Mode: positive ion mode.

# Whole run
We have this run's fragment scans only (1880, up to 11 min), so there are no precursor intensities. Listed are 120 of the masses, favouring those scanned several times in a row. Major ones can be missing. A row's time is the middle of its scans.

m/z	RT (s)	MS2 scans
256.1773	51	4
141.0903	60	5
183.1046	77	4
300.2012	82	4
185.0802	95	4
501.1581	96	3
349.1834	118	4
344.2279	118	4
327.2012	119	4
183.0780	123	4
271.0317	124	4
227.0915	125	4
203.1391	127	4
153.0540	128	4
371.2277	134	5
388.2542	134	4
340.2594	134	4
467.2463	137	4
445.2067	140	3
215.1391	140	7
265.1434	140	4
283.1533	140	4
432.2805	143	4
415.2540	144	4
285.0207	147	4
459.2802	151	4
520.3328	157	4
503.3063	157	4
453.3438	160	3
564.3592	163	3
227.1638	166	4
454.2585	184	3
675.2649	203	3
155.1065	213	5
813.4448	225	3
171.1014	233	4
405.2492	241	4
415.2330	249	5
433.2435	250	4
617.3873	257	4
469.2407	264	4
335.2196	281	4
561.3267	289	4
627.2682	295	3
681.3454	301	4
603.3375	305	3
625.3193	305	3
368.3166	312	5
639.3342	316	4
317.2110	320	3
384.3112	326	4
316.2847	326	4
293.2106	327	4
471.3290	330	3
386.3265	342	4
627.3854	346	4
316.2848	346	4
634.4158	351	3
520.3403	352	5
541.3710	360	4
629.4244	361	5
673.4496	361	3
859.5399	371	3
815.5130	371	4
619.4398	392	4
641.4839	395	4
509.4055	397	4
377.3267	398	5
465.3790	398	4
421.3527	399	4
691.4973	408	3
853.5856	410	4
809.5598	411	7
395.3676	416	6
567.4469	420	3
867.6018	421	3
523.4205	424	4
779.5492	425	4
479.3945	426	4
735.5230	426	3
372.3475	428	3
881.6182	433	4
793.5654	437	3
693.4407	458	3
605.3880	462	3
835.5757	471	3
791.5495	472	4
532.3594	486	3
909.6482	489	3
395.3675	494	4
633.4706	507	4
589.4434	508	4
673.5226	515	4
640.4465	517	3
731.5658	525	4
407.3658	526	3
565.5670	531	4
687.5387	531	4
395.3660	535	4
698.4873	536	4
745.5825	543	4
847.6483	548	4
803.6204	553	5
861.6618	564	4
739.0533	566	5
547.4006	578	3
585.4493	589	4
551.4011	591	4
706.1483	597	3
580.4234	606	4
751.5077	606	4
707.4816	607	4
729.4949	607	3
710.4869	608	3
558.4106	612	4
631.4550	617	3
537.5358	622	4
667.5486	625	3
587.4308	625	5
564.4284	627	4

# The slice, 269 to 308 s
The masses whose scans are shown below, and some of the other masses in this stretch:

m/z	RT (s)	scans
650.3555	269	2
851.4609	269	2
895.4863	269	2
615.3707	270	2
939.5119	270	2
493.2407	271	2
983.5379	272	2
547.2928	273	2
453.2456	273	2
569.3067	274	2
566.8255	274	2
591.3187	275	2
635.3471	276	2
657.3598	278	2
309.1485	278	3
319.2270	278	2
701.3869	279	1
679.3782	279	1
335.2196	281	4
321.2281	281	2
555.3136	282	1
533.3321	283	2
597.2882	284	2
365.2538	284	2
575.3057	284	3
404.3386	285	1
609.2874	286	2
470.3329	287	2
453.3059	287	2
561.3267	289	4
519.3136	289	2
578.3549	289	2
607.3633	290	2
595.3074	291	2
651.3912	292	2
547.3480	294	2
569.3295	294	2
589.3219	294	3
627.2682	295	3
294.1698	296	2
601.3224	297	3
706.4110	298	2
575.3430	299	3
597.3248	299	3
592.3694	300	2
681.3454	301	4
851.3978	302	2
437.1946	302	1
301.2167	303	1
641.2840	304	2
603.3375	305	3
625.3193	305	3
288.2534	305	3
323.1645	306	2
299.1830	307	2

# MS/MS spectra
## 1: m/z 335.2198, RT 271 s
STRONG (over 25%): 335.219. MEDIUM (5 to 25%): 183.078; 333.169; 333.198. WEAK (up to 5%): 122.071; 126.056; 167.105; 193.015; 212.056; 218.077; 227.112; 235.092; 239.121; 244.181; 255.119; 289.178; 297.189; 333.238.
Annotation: Tentative composition C18H32NaO4+. This scan alone may not settle the call.

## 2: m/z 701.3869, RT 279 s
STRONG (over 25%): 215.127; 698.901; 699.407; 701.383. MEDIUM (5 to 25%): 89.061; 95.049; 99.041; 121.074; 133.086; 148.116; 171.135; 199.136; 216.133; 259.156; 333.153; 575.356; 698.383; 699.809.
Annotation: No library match. No confident formula. By mass alone: 133.086 C6H13O3+, 95.049 C6H7O+.

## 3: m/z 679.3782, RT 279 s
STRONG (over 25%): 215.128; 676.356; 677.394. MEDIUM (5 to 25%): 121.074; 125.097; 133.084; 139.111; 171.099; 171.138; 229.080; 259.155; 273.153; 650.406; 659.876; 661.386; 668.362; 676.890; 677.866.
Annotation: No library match. No confident formula. By mass alone: 171.138 C10H19O2+.

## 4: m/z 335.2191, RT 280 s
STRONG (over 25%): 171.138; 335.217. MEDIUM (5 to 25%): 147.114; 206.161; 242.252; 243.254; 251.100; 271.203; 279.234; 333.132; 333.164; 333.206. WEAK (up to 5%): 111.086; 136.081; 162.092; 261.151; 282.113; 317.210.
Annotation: Tentative composition C18H32NaO4+.

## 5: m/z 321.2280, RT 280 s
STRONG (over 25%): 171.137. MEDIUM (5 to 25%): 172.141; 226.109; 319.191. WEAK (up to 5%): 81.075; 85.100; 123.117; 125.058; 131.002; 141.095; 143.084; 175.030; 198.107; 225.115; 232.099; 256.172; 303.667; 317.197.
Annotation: Ion C16H33O6+, likely [M+H]+ of C16H32O6; structure open. This scan alone may not settle the call.
Possible structures for C16H32O6 [M+H]+ (probability):
- 2-[2-[2-(2-hydroxyethoxy)ethoxy]ethoxy]ethyl octanoate, CCCCCCCC(=O)OCCOCCOCCOCCO: 23%
- CCCCC(CC)C(=O)OCCOCCOCCOCCO: 5%
- not listed: 72%
Assigned peaks:
- 171.137 C10H19O2+
- 85.100 C6H13+

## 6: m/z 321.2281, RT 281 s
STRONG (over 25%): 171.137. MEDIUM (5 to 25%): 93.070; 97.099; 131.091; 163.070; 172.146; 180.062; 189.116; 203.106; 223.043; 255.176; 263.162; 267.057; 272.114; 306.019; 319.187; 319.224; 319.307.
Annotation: Tentative composition C16H33O6+. This scan alone may not settle the call.
Possible structures for C16H32O6 [M+H]+ (probability):
- 2-[2-[2-(2-hydroxyethoxy)ethoxy]ethoxy]ethyl octanoate, CCCCCCCC(=O)OCCOCCOCCOCCO: 13%
- CCCCC(CC)C(=O)OCCOCCOCCOCCO: 4%
- not listed: 83%
Assigned peaks:
- 171.137 C10H19O2+
- 93.070 C7H9+

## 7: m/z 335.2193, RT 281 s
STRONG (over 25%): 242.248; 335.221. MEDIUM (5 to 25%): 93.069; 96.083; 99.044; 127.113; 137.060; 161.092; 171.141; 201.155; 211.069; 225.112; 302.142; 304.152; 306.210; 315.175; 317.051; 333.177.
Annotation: Tentative composition C18H32NaO4+. This scan alone may not settle the call.

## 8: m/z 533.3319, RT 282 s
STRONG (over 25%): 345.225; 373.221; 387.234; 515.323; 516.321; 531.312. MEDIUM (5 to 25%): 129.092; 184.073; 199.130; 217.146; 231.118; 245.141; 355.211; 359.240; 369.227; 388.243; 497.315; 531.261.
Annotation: Tentative composition C27H49O10+. This scan alone may not settle the call.

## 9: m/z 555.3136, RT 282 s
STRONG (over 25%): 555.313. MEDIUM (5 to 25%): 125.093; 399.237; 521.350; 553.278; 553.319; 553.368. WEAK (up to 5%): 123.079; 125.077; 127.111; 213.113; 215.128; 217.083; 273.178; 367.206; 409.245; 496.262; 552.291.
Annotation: Tentative composition C27H48NaO10+. This ion alone may not settle the call.

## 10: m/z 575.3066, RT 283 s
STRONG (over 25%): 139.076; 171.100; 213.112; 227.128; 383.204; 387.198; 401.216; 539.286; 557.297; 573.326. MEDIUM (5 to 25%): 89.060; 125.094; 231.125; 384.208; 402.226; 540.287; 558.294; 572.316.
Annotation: Tentative composition C28H47O12+.

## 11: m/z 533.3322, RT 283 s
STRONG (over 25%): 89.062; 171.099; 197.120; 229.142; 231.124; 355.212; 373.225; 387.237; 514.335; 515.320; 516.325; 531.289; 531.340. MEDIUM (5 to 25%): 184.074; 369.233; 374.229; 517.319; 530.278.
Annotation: Tentative composition C27H49O10+. This scan alone may not settle the call.

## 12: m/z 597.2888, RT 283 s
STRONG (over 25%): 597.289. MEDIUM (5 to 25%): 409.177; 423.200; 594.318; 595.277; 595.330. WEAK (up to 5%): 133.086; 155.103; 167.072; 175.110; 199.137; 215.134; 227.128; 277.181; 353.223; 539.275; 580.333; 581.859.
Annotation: Tentative composition C28H46NaO12+. This scan alone may not settle the call.

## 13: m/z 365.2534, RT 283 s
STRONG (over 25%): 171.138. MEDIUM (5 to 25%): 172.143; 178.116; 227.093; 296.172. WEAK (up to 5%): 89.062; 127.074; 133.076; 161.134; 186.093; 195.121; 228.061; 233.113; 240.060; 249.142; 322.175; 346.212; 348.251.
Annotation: Tentative composition C18H37O7+.
Assigned peaks:
- 171.138 C10H19O2+

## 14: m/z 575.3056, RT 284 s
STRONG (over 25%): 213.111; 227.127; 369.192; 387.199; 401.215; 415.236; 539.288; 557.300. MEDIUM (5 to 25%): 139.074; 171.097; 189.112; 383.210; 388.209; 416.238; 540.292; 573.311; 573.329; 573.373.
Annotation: Tentative composition C28H47O12+. This scan alone may not settle the call.

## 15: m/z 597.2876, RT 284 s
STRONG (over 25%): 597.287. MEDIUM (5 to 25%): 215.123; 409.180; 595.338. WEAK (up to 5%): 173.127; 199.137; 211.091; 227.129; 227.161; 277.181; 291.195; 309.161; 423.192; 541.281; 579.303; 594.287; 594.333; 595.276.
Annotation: Tentative composition C28H46NaO12+. This scan alone may not settle the call.

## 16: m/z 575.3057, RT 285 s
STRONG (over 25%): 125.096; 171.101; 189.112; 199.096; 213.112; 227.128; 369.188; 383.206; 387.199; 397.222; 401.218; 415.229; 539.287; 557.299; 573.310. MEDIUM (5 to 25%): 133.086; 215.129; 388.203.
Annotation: Tentative composition C28H47O12+.

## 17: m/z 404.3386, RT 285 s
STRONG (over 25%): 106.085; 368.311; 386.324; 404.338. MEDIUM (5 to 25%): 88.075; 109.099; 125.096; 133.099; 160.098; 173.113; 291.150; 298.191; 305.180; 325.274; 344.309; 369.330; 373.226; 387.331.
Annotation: Tentative composition C22H46NO5+. This scan alone may not settle the call.

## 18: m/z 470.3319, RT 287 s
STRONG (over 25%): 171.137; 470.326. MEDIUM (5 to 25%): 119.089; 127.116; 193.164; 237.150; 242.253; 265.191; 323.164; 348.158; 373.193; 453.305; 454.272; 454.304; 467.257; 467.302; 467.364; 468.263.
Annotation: Ion C22H48NO9+, likely [M+NH4]+ of C22H44O9; structure open. Class: Fatty Acyls. This scan alone may not settle the call.
Possible structures for C22H44O9 [M+NH4]+ (probability):
- CCCCCCCC(=O)OCCOCCOCCOCCOCCOCCOCCO: 44%
- CCCCC(CC)C(=O)OCCOCCOCCOCCOCCOCCOCCO: 22%
- not listed: 34%
Assigned peaks:
- 453.305 C22H45O9+
- 171.137 C10H19O2+

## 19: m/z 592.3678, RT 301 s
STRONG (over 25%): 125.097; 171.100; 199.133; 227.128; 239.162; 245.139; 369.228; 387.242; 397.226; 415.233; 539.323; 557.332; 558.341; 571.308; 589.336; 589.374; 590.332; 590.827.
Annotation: The ion is C29H54NO11+. This scan alone may not settle the call.

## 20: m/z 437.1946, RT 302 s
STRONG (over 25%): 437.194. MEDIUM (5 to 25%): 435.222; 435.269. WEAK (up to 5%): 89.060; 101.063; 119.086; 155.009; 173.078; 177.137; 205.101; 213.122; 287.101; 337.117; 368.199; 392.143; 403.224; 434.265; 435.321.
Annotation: Tentative composition C24H30NaO6+. This scan alone may not settle the call.

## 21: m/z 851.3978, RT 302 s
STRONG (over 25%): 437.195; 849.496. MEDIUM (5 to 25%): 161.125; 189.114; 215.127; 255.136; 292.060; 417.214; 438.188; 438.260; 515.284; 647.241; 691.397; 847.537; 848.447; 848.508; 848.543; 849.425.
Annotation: Tentative composition C48H60NaO12+.
Assigned peaks:
- 438.260 C24H38O7+•
- 438.188 C22H30O9+•
- 437.195 C26H29O6+
- 255.136 C15H20NaO2+
- 215.127 C11H19O4+

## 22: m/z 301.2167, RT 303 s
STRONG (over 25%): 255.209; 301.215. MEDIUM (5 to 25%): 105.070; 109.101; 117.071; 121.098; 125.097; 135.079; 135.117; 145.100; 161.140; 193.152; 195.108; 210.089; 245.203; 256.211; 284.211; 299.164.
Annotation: Tentative composition C20H29O2+.

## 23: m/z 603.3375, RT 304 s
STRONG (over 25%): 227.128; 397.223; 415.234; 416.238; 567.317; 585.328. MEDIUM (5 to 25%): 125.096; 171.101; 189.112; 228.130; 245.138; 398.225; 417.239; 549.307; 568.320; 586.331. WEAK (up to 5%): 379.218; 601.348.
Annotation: The ion is C30H51O12+.
Assigned peaks:
- 585.328 C30H49O11+
- 567.317 C30H47O10+
- 549.307 C30H45O9+
- 397.223 C21H33O7+
- 245.138 C12H21O5+
- 227.128 C12H19O4+
- 189.112 C9H17O4+
- 171.101 C9H15O3+
- 125.096 C8H13O+

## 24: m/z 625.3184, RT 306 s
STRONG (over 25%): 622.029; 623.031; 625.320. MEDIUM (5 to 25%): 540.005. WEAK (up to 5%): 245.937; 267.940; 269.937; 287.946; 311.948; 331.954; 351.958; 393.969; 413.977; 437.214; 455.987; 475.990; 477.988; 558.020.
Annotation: Tentative composition C30H50NaO12+. This ion alone may not settle the call. Some main peaks are unassigned, so the spectrum may be mixed.

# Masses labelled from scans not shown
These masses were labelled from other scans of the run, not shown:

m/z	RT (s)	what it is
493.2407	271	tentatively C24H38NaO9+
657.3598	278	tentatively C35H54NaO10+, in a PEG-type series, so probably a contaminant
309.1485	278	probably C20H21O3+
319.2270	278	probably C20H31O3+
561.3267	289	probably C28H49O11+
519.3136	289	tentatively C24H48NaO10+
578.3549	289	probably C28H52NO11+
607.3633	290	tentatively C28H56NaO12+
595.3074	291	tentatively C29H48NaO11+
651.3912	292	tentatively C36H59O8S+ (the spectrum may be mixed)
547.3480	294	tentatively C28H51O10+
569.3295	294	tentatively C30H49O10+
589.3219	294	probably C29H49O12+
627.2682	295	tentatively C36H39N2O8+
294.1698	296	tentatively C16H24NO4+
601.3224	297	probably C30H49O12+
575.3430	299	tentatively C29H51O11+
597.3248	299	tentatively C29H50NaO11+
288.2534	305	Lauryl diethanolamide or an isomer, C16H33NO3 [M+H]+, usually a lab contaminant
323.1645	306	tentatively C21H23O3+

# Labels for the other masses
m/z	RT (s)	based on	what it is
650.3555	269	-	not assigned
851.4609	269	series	likely an ethoxylated polymer, one of a series 44.026 Da apart in neutral mass
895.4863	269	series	likely an ethoxylated polymer, one of a series 44.026 Da apart in neutral mass
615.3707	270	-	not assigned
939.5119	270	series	likely an ethoxylated polymer, one of a series 44.026 Da apart in neutral mass
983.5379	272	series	likely an ethoxylated polymer, one of a series 44.026 Da apart in neutral mass
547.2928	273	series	likely an ethoxylated polymer, one of a series 44.026 Da apart in neutral mass
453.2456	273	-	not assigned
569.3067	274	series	likely an ethoxylated polymer, one of a series 44.026 Da apart in neutral mass
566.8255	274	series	likely an ethoxylated polymer, one of a series 44.026 Da apart in neutral mass
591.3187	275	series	likely an ethoxylated polymer, one of a series 44.026 Da apart in neutral mass
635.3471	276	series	likely an ethoxylated polymer, one of a series 44.026 Da apart in neutral mass
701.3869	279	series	likely an ethoxylated polymer, one of a series 44.026 Da apart in neutral mass
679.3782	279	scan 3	not assigned
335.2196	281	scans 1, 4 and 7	tentatively C18H32NaO4+
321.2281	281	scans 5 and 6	probably C16H32O6 [M+H]+
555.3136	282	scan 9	tentatively C27H48NaO10+
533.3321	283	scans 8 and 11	tentatively C27H49O10+
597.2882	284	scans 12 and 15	tentatively C28H46NaO12+
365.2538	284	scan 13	tentatively C18H37O7+
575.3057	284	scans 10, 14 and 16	tentatively C28H47O12+
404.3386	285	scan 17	tentatively C22H46NO5+
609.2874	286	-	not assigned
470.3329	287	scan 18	probably C22H44O9 [M+NH4]+
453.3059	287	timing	probably [M+H]+ of the molecule that gives 470.3329 (C22H44O9)
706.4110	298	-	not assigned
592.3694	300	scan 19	probably C29H54NO11+
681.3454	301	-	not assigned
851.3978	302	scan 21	tentatively C48H60NaO12+
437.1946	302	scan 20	tentatively C24H30NaO6+
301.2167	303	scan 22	tentatively C20H29O2+
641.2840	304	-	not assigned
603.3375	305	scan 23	C30H51O12+
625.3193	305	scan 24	tentatively C30H50NaO12+ (the spectrum may be mixed)
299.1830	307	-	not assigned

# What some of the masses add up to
- At 287 s, 2 masses probably come from one molecule, C22H44O9: 470.3329 [M+NH4]+ and 453.3059 [M+H]+.